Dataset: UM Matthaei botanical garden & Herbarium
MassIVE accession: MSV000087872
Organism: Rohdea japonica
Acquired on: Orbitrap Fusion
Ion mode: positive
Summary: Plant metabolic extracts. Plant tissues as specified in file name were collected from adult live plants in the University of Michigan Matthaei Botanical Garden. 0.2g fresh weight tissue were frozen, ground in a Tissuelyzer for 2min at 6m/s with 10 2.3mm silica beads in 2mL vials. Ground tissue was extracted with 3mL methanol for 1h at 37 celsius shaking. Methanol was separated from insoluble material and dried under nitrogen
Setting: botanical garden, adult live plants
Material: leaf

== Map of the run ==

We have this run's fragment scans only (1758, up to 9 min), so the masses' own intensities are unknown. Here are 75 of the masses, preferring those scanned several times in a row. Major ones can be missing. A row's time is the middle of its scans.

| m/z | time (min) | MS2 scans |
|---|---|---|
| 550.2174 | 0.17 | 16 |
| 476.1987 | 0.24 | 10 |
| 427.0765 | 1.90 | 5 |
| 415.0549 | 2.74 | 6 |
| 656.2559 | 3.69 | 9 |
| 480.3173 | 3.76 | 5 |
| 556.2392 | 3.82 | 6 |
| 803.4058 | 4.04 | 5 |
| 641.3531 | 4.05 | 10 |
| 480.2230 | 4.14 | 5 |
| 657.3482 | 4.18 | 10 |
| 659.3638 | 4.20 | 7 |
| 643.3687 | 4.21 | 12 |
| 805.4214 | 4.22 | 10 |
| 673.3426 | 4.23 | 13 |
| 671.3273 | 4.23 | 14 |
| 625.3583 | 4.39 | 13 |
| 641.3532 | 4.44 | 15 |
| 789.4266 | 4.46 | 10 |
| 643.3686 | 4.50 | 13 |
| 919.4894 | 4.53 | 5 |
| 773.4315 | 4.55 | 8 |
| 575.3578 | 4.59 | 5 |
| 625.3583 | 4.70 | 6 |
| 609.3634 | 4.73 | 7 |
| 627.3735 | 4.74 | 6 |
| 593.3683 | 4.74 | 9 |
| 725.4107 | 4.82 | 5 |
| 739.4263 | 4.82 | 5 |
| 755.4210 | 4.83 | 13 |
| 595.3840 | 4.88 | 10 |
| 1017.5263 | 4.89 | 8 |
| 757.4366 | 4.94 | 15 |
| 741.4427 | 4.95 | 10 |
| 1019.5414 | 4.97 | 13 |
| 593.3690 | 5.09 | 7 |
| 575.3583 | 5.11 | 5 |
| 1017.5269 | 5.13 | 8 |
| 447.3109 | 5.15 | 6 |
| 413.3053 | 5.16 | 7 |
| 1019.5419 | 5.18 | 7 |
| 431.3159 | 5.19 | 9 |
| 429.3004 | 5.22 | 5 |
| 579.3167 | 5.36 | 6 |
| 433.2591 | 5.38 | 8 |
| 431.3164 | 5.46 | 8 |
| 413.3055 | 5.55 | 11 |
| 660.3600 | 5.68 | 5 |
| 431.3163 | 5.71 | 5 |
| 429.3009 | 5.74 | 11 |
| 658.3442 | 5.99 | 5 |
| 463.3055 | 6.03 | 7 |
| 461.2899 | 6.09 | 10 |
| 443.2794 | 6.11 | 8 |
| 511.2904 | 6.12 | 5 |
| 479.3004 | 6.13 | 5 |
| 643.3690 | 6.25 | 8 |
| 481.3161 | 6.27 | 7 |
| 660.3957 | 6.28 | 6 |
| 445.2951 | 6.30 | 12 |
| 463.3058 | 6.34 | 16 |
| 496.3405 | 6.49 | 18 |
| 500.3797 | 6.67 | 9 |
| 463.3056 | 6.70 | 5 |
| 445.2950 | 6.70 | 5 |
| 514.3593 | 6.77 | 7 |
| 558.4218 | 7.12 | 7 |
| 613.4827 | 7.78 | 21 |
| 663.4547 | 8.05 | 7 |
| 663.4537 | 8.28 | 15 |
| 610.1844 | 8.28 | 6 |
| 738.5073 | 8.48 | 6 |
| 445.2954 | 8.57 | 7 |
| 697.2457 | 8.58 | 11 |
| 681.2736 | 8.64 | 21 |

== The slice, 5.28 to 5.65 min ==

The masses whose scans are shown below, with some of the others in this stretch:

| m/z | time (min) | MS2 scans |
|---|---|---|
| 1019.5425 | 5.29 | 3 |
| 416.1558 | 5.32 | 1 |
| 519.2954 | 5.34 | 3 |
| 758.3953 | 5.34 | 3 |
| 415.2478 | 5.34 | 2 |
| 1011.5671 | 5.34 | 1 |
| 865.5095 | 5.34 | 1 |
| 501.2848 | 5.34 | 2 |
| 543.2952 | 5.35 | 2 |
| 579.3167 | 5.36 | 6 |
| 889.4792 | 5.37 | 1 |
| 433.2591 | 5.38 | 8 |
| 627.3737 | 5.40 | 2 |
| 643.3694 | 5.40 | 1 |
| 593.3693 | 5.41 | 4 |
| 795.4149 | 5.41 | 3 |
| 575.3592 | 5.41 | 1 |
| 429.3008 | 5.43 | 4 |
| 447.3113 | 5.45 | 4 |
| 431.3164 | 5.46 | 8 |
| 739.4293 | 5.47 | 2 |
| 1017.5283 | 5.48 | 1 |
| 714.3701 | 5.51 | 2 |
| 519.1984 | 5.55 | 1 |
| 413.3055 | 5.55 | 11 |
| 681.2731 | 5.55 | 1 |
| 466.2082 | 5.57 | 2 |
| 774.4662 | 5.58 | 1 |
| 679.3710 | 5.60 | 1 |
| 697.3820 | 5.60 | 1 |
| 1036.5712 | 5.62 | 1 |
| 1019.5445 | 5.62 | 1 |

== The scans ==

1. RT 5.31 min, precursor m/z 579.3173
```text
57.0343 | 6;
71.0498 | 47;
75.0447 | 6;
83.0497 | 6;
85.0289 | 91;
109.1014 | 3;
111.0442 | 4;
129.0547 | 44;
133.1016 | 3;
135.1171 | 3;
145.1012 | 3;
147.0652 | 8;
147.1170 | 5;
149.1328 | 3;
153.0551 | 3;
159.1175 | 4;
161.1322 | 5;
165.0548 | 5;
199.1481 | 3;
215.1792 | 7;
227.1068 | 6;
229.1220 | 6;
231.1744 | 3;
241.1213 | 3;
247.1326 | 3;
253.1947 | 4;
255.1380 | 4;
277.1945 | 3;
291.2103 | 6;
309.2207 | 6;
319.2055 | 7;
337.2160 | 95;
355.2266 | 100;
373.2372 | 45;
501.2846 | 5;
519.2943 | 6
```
Ion C31H47O10+, likely [M+H]+ of C31H46O10; structure open. Class: Steroids and steroid derivatives.
Assigned peaks: 57.0343 = C3H5O+; 71.0498 = C4H7O+; 75.0447 = C3H7O2+; 83.0497 = C5H7O+; 85.0289 = C4H5O2+; 129.0547 = C6H9O3+; 147.0652 = C6H11O4+; 147.1170 = C11H15+; 161.1322 = C12H17+; 165.0548 = C9H9O3+; 215.1792 = C16H23+; 227.1068 = C15H15O2+; 229.1220 = C15H17O2+; 253.1947 = C19H25+; 255.1380 = C17H19O2+; 291.2103 = C22H27+; 309.2207 = C22H29O+; 337.2160 = C23H29O2+; 355.2266 = C23H31O3+; 373.2372 = C23H33O4+; 501.2846 = C29H41O7+ loss of C2H6O3; 519.2943 = C29H43O8+ loss of C2H4O2

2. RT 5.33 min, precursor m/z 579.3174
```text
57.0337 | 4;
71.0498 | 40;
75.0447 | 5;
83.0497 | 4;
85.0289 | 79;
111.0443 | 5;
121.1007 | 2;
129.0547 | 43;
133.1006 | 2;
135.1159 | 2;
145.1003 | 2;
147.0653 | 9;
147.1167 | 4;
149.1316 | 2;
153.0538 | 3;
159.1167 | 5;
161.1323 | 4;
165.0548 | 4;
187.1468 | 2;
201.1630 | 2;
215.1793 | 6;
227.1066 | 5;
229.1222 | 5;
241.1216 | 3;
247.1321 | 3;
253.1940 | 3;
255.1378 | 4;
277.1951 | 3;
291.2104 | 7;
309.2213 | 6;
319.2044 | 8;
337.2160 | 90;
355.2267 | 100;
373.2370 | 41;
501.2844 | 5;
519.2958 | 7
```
Ion C31H47O10+, likely [M+H]+ of C31H46O10; structure open. Class: Steroids and steroid derivatives.
Assigned peaks: 57.0337 = C3H5O+; 71.0498 = C4H7O+; 75.0447 = C3H7O2+; 83.0497 = C5H7O+; 85.0289 = C4H5O2+; 111.0443 = C6H7O2+; 129.0547 = C6H9O3+; 147.0653 = C6H11O4+; 147.1167 = C11H15+; 159.1167 = C12H15+; 161.1323 = C12H17+; 215.1793 = C16H23+; 227.1066 = C15H15O2+; 229.1222 = C15H17O2+; 291.2104 = C22H27+; 309.2213 = C22H29O+; 337.2160 = C23H29O2+; 355.2267 = C23H31O3+; 373.2370 = C23H33O4+; 501.2844 = C29H41O7+ loss of C2H6O3; 519.2958 = C29H43O8+ loss of C2H4O2

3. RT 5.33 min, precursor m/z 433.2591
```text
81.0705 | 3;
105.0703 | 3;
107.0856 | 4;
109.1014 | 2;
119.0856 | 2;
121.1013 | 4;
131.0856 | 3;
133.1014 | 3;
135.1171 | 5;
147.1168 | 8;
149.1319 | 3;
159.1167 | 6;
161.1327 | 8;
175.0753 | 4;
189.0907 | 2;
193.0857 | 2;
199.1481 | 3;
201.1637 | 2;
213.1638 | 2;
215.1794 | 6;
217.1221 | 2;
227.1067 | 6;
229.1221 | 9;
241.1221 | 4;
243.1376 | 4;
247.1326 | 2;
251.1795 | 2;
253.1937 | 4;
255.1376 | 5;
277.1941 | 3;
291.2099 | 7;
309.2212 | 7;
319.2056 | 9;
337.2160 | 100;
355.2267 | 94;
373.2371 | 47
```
Ion C25H37O6+, likely [M+H]+ of C25H36O6; structure open. Class: Steroids and steroid derivatives.
Ranked candidates for C25H36O6 [M+H]+: Oleandrigenin, CC(=O)OC1CC2(O)C3CCC4CC(O)CCC4(C)C3CCC2(C)C1C1=CC(=O)OC1: 0.20; CC(=O)OC1CCC2(C)C(CCC3C2CC(O)C2(C)C(C4=CC(=O)OC4)CCC32O)C1: 0.04; CC(=O)OC1CCC2(C)C(CCC3C2CCC2(C)C(O)(C4=CC(=O)OC4)CCC32O)C1: 0.04; gitoxigenin 3-acetate, CC(=O)OC1CCC2(C)C(CCC3C2CCC2(C)C(C4=CC(=O)OC4)C(O)CC32O)C1: 0.03; something else: 0.69
Assigned peaks: 135.1171 = C10H15+; 147.1168 = C11H15+; 159.1167 = C12H15+; 161.1327 = C12H17+; 175.0753 = C11H11O2+; 215.1794 = C16H23+; 227.1067 = C15H15O2+; 229.1221 = C15H17O2+; 241.1221 = C16H17O2+ loss of C9H20O4; 255.1376 = C17H19O2+ loss of C8H18O4; 309.2212 = C22H29O+ loss of C3H8O5; 319.2056 = C23H27O+; 337.2160 = C23H29O2+; 355.2267 = C23H31O3+ loss of C2H6O3; 373.2371 = C23H33O4+ loss of C2H4O2

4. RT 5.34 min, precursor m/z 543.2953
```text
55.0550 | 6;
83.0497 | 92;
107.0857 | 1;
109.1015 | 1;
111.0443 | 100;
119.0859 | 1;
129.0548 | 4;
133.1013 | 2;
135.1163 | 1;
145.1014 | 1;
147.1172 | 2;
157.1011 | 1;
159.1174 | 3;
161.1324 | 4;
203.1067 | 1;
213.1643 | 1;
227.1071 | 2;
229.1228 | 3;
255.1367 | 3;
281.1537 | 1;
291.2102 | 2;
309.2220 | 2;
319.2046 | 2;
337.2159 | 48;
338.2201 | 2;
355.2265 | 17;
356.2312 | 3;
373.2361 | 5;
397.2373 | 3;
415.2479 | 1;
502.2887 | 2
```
Comes out with scan 1, and the two masses fit one molecule, C31H46O10, as [M+H]+ there and [M+H-2H2O]+ here. The ion is then C31H43O8+.
Assigned peaks: 55.0550 = C4H7+; 83.0497 = C5H7O+; 111.0443 = C6H7O2+; 129.0548 = C6H9O3+; 337.2159 = C23H29O2+; 355.2265 = C23H31O3+ loss of C8H12O5

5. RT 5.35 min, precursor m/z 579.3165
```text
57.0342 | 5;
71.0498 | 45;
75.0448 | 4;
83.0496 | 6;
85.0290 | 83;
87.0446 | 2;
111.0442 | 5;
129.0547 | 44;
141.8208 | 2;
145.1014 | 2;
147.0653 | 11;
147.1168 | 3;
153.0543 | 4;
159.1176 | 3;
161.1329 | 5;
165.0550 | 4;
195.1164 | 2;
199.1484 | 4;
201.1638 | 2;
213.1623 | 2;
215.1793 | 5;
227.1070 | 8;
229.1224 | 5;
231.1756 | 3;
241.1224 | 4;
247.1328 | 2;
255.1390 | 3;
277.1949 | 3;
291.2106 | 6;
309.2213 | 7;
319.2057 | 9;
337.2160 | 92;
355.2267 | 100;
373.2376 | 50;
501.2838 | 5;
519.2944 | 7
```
Ion C31H47O10+, likely [M+H]+ of C31H46O10; structure open. Class: Steroids and steroid derivatives.
Assigned peaks: 57.0342 = C3H5O+; 71.0498 = C4H7O+; 83.0496 = C5H7O+; 85.0290 = C4H5O2+; 111.0442 = C6H7O2+; 129.0547 = C6H9O3+; 147.0653 = C6H11O4+; 153.0543 = C8H9O3+; 161.1329 = C12H17+; 199.1484 = C15H19+; 215.1793 = C16H23+; 227.1070 = C15H15O2+; 229.1224 = C15H17O2+; 241.1224 = C16H17O2+; 291.2106 = C22H27+; 309.2213 = C22H29O+; 337.2160 = C23H29O2+; 355.2267 = C23H31O3+; 373.2376 = C23H33O4+; 501.2838 = C29H41O7+ loss of C2H6O3; 519.2944 = C29H43O8+ loss of C2H4O2

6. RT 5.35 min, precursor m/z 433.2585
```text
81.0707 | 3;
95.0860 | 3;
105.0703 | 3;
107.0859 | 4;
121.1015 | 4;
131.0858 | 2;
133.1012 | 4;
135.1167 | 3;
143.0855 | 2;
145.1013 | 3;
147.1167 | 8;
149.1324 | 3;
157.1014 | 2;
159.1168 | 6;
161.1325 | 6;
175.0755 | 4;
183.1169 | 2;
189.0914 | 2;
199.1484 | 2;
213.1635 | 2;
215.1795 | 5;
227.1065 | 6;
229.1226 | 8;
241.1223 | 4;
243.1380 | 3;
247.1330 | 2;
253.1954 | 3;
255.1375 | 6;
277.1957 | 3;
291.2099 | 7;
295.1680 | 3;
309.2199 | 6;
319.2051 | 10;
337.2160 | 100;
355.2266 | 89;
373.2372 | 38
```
Ion C25H37O6+, likely [M+H]+ of C25H36O6; structure open. Class: Steroids and steroid derivatives.
Ranked candidates for C25H36O6 [M+H]+: Oleandrigenin, CC(=O)OC1CC2(O)C3CCC4CC(O)CCC4(C)C3CCC2(C)C1C1=CC(=O)OC1: 0.20; CC(=O)OC1CCC2(C)C(CCC3C2CC(O)C2(C)C(C4=CC(=O)OC4)CCC32O)C1: 0.04; CC(=O)OC1CCC2(C)C(CCC3C2CCC2(C)C(O)(C4=CC(=O)OC4)CCC32O)C1: 0.04; gitoxigenin 3-acetate, CC(=O)OC1CCC2(C)C(CCC3C2CCC2(C)C(C4=CC(=O)OC4)C(O)CC32O)C1: 0.03; something else: 0.69
Assigned peaks: 107.0859 = C8H11+; 147.1167 = C11H15+; 159.1168 = C12H15+; 161.1325 = C12H17+; 175.0755 = C11H11O2+; 215.1795 = C16H23+; 227.1065 = C15H15O2+; 229.1226 = C15H17O2+; 255.1375 = C17H19O2+ loss of C8H18O4; 319.2051 = C23H27O+; 337.2160 = C23H29O2+; 355.2266 = C23H31O3+ loss of C2H6O3; 373.2372 = C23H33O4+ loss of C2H4O2

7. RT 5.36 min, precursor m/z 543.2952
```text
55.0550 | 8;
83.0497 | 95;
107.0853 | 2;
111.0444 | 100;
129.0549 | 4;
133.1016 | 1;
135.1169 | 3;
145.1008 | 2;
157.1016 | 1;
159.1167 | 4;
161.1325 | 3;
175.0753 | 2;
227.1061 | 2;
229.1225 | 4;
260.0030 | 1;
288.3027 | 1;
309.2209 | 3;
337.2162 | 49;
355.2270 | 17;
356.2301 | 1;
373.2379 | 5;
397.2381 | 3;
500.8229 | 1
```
Elutes with scan 1, and the two masses fit one molecule, C31H46O10, as [M+H]+ there and [M+H-2H2O]+ here. The ion is then C31H43O8+.
Assigned peaks: 55.0550 = C4H7+; 83.0497 = C5H7O+; 111.0444 = C6H7O2+; 129.0549 = C6H9O3+; 337.2162 = C23H29O2+; 355.2270 = C23H31O3+ loss of C8H12O5; 373.2379 = C23H33O4+ loss of C8H10O4

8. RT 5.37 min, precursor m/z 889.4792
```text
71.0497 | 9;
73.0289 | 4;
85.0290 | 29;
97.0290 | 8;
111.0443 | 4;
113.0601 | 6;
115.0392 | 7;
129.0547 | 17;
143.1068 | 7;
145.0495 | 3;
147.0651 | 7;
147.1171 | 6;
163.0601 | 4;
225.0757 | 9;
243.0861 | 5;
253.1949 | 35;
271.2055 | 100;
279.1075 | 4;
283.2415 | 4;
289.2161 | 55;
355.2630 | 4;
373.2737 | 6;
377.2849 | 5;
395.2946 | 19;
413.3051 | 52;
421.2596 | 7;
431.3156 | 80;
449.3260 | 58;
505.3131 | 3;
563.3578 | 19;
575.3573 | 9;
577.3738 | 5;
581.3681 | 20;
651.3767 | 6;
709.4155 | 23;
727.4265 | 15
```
Ion C44H73O18+, likely [M+H]+ of C44H72O18; structure open. Class: Steroids and steroid derivatives.
Assigned peaks: 71.0497 = C4H7O+; 85.0290 = C4H5O2+; 97.0290 = C5H5O2+; 113.0601 = C6H9O2+; 115.0392 = C5H7O3+; 129.0547 = C6H9O3+; 143.1068 = C8H15O2+; 147.0651 = C6H11O4+; 147.1171 = C11H15+; 163.0601 = C6H11O5+; 225.0757 = C11H13O5+; 243.0861 = C11H15O6+; 253.1949 = C19H25+; 271.2055 = C19H27O+; 279.1075 = C11H19O8+; 289.2161 = C19H29O2+; 355.2630 = C24H35O2+; 373.2737 = C24H37O3+; 377.2849 = C27H37O+; 395.2946 = C27H39O2+; 413.3051 = C27H41O3+; 421.2596 = C24H37O6+; 431.3156 = C27H43O4+; 449.3260 = C27H45O5+; 563.3578 = C32H51O8+; 575.3573 = C33H51O8+; 577.3738 = C33H53O8+; 581.3681 = C32H53O9+; 709.4155 = C38H61O12+ loss of C6H12O6; 727.4265 = C38H63O13+ loss of C6H10O5

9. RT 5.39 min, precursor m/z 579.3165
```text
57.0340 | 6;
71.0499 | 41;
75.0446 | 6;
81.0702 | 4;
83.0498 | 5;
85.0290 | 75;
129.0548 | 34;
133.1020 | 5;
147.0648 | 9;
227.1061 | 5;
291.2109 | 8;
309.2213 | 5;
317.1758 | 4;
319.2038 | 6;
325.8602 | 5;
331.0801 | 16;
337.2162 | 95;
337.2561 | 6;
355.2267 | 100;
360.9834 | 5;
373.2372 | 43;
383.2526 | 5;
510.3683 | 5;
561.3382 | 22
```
Ion C31H47O10+, likely [M+H]+ of C31H46O10; structure open. Class: Steroids and steroid derivatives.
Assigned peaks: 57.0340 = C3H5O+; 71.0499 = C4H7O+; 75.0446 = C3H7O2+; 83.0498 = C5H7O+; 85.0290 = C4H5O2+; 129.0548 = C6H9O3+; 133.1020 = C10H13+; 147.0648 = C6H11O4+; 227.1061 = C15H15O2+; 291.2109 = C22H27+; 309.2213 = C22H29O+; 317.1758 = C19H25O4+; 337.2162 = C23H29O2+; 355.2267 = C23H31O3+; 373.2372 = C23H33O4+

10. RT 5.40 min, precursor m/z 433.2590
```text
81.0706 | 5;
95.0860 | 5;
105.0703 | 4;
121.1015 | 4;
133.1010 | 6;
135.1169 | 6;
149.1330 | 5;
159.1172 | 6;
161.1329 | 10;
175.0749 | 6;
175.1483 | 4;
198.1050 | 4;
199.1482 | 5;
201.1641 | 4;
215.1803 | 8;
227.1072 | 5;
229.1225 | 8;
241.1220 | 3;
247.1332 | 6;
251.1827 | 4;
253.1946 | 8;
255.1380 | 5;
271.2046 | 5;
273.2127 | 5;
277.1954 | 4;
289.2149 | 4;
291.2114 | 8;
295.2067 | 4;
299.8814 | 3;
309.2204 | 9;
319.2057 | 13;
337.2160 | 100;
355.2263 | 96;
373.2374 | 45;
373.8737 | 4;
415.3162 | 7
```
Ion C25H37O6+, likely [M+H]+ of C25H36O6; structure open. Class: Steroids and steroid derivatives.
Ranked candidates for C25H36O6 [M+H]+: Oleandrigenin, CC(=O)OC1CC2(O)C3CCC4CC(O)CCC4(C)C3CCC2(C)C1C1=CC(=O)OC1: 0.20; CC(=O)OC1CCC2(C)C(CCC3C2CC(O)C2(C)C(C4=CC(=O)OC4)CCC32O)C1: 0.04; CC(=O)OC1CCC2(C)C(CCC3C2CCC2(C)C(O)(C4=CC(=O)OC4)CCC32O)C1: 0.04; gitoxigenin 3-acetate, CC(=O)OC1CCC2(C)C(CCC3C2CCC2(C)C(C4=CC(=O)OC4)C(O)CC32O)C1: 0.03; something else: 0.69
Assigned peaks: 81.0706 = C6H9+; 95.0860 = C7H11+; 121.1015 = C9H13+; 133.1010 = C10H13+; 135.1169 = C10H15+; 149.1330 = C11H17+; 159.1172 = C12H15+; 161.1329 = C12H17+; 175.0749 = C11H11O2+; 175.1483 = C13H19+; 199.1482 = C15H19+; 201.1641 = C15H21+; 215.1803 = C16H23+; 227.1072 = C15H15O2+; 229.1225 = C15H17O2+; 247.1332 = C15H19O3+ loss of C10H18O3; 253.1946 = C19H25+ loss of C6H12O6; 255.1380 = C17H19O2+ loss of C8H18O4; 291.2114 = C22H27+; 319.2057 = C23H27O+; 337.2160 = C23H29O2+; 355.2263 = C23H31O3+ loss of C2H6O3; 373.2374 = C23H33O4+ loss of C2H4O2

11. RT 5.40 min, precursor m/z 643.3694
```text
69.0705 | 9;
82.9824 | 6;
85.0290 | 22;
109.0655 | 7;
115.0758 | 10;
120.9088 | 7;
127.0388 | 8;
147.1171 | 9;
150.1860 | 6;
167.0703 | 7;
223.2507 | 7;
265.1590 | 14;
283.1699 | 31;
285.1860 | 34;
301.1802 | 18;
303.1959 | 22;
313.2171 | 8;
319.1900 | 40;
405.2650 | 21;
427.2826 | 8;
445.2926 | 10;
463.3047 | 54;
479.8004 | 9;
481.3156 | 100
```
Ion C33H55O12+, likely [M+H]+ of C33H54O12; structure open. Class: Steroids and steroid derivatives.
Assigned peaks: 69.0705 = C5H9+; 85.0290 = C4H5O2+; 109.0655 = C7H9O+; 115.0758 = C6H11O2+; 127.0388 = C6H7O3+; 147.1171 = C11H15+; 167.0703 = C9H11O3+; 265.1590 = C19H21O+; 283.1699 = C19H23O2+; 285.1860 = C19H25O2+; 301.1802 = C19H25O3+; 303.1959 = C19H27O3+; 313.2171 = C21H29O2+; 319.1900 = C19H27O4+; 463.3047 = C27H43O6+ loss of C6H12O6; 481.3156 = C27H45O7+ loss of C6H10O5

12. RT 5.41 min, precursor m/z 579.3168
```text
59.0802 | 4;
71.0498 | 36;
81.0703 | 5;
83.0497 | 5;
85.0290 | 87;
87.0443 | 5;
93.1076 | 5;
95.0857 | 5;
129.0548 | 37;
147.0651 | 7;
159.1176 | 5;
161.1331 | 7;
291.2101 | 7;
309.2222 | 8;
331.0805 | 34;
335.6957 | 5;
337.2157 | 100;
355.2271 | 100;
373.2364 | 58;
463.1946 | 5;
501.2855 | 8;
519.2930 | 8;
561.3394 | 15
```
Ion C31H47O10+, likely [M+H]+ of C31H46O10; structure open. Class: Steroids and steroid derivatives.
Assigned peaks: 71.0498 = C4H7O+; 81.0703 = C6H9+; 83.0497 = C5H7O+; 85.0290 = C4H5O2+; 87.0443 = C4H7O2+; 95.0857 = C7H11+; 129.0548 = C6H9O3+; 147.0651 = C6H11O4+; 159.1176 = C12H15+; 161.1331 = C12H17+; 291.2101 = C22H27+; 309.2222 = C22H29O+; 337.2157 = C23H29O2+; 355.2271 = C23H31O3+; 501.2855 = C29H41O7+ loss of C2H6O3

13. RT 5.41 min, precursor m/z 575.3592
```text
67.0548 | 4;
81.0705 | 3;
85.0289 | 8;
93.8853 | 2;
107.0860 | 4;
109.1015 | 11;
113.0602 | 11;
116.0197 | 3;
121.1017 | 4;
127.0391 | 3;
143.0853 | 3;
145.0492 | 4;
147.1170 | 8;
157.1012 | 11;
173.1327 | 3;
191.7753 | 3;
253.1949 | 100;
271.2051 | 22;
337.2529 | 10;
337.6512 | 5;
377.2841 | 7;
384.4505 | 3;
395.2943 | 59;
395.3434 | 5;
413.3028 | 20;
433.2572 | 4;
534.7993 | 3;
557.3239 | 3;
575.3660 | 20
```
The ion is C33H51O8+.
Assigned peaks: 85.0289 = C4H5O2+; 107.0860 = C8H11+; 109.1015 = C8H13+; 113.0602 = C6H9O2+; 121.1017 = C9H13+; 145.0492 = C6H9O4+; 147.1170 = C11H15+; 157.1012 = C12H13+; 253.1949 = C19H25+; 271.2051 = C19H27O+; 337.2529 = C24H33O+; 377.2841 = C27H37O+ loss of C6H14O7; 395.2943 = C27H39O2+ loss of C6H12O6

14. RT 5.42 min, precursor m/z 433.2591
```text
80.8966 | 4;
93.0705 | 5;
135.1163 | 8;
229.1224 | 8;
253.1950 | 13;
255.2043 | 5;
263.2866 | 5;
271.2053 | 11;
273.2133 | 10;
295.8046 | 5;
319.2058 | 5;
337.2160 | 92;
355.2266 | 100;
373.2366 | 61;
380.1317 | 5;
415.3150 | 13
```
Ion C25H37O6+, likely [M+H]+ of C25H36O6; structure open. Class: Steroids and steroid derivatives.
Ranked candidates for C25H36O6 [M+H]+: Oleandrigenin, CC(=O)OC1CC2(O)C3CCC4CC(O)CCC4(C)C3CCC2(C)C1C1=CC(=O)OC1: 0.20; CC(=O)OC1CCC2(C)C(CCC3C2CC(O)C2(C)C(C4=CC(=O)OC4)CCC32O)C1: 0.04; CC(=O)OC1CCC2(C)C(CCC3C2CCC2(C)C(O)(C4=CC(=O)OC4)CCC32O)C1: 0.04; gitoxigenin 3-acetate, CC(=O)OC1CCC2(C)C(CCC3C2CCC2(C)C(C4=CC(=O)OC4)C(O)CC32O)C1: 0.03; something else: 0.69
Assigned peaks: 93.0705 = C7H9+; 135.1163 = C10H15+; 229.1224 = C15H17O2+; 253.1950 = C19H25+ loss of C6H12O6; 271.2053 = C19H27O+ loss of C6H10O5; 319.2058 = C23H27O+; 337.2160 = C23H29O2+; 355.2266 = C23H31O3+ loss of C2H6O3; 373.2366 = C23H33O4+ loss of C2H4O2

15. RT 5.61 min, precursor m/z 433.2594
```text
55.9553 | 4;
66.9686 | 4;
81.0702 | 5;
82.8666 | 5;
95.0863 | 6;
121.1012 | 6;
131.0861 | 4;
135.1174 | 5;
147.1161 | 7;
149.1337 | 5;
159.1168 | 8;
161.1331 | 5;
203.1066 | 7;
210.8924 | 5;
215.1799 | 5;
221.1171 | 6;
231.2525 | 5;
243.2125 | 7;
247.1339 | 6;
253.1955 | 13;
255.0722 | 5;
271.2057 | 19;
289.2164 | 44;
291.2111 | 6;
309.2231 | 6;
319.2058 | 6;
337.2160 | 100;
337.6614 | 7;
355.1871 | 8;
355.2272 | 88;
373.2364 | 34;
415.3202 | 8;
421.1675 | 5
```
Ion C25H37O6+, likely [M+H]+ of C25H36O6; structure open. Class: Steroids and steroid derivatives.
Ranked candidates for C25H36O6 [M+H]+: Oleandrigenin, CC(=O)OC1CC2(O)C3CCC4CC(O)CCC4(C)C3CCC2(C)C1C1=CC(=O)OC1: 0.19; CC(=O)OC1CCC2(C)C(CCC3C2CC(O)C2(C)C(C4=CC(=O)OC4)CCC32O)C1: 0.04; CC(=O)OC1CCC2(C)C(CCC3C2CCC2(C)C(O)(C4=CC(=O)OC4)CCC32O)C1: 0.04; gitoxigenin 3-acetate, CC(=O)OC1CCC2(C)C(CCC3C2CCC2(C)C(C4=CC(=O)OC4)C(O)CC32O)C1: 0.03; something else: 0.70
Assigned peaks: 81.0702 = C6H9+; 95.0863 = C7H11+; 121.1012 = C9H13+; 131.0861 = C10H11+; 135.1174 = C10H15+; 147.1161 = C11H15+; 159.1168 = C12H15+; 161.1331 = C12H17+; 203.1066 = C13H15O2+; 215.1799 = C16H23+; 221.1171 = C13H17O3+; 247.1339 = C15H19O3+ loss of C10H18O3; 253.1955 = C19H25+ loss of C6H12O6; 271.2057 = C19H27O+ loss of C6H10O5; 289.2164 = C19H29O2+ loss of C6H8O4; 291.2111 = C22H27+; 319.2058 = C23H27O+; 337.2160 = C23H29O2+; 355.2272 = C23H31O3+ loss of C2H6O3

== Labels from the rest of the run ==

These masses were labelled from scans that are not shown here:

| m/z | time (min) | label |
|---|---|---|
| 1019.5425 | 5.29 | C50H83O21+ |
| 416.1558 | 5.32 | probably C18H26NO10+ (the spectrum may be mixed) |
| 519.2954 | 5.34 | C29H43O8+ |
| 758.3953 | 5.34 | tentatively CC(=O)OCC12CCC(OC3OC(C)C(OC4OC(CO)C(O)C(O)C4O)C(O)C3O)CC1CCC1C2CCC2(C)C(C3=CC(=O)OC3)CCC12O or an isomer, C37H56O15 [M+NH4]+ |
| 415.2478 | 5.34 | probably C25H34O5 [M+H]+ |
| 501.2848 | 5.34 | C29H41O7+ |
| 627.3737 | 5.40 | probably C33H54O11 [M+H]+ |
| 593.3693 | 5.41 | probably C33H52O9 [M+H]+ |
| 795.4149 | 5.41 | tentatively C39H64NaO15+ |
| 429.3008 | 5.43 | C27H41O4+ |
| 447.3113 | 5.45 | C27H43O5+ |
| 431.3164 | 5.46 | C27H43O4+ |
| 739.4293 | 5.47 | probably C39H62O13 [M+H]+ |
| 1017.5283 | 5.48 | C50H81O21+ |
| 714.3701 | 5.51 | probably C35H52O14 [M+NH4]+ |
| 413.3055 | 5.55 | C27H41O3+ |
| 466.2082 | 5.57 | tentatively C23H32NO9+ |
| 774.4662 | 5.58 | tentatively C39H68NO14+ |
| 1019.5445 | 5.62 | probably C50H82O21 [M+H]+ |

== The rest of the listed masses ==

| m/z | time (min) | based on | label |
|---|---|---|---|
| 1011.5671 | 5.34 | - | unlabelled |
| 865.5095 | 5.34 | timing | probably [2M+H]+ of the molecule that gives 433.2591 (C25H36O6) |
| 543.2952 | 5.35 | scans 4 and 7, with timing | probably [M+H-2H2O]+ of the molecule that gives 579.3167 (C31H46O10) |
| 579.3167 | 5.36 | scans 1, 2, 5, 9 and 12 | probably C31H46O10 [M+H]+ |
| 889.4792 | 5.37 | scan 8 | probably C44H72O18 [M+H]+ |
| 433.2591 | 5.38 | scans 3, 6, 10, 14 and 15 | probably C25H36O6 [M+H]+ |
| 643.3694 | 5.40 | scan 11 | probably C33H54O12 [M+H]+ |
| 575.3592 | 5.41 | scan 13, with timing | probably [M+H-H2O]+ of the molecule that gives 593.3693 (C33H52O9) |
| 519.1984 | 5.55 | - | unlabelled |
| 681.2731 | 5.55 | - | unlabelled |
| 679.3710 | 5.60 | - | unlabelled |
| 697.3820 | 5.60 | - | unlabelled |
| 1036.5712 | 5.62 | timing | probably [M+NH4]+ of the molecule that gives 1019.5445 (C50H82O21) |

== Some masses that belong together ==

- At 5.36 min, 2 masses probably come from one molecule, C31H46O10: 579.3167 [M+H]+ and 543.2952 [M+H-2H2O]+.
- At 5.38 min, 2 masses probably come from one molecule, C25H36O6: 433.2591 [M+H]+ and 865.5095 [2M+H]+.
- At 5.41 min, 2 masses probably come from one molecule, C33H52O9: 593.3693 [M+H]+ and 575.3592 [M+H-H2O]+.
- At 5.62 min, 2 masses probably come from one molecule, C50H82O21: 1019.5445 [M+H]+ and 1036.5712 [M+NH4]+.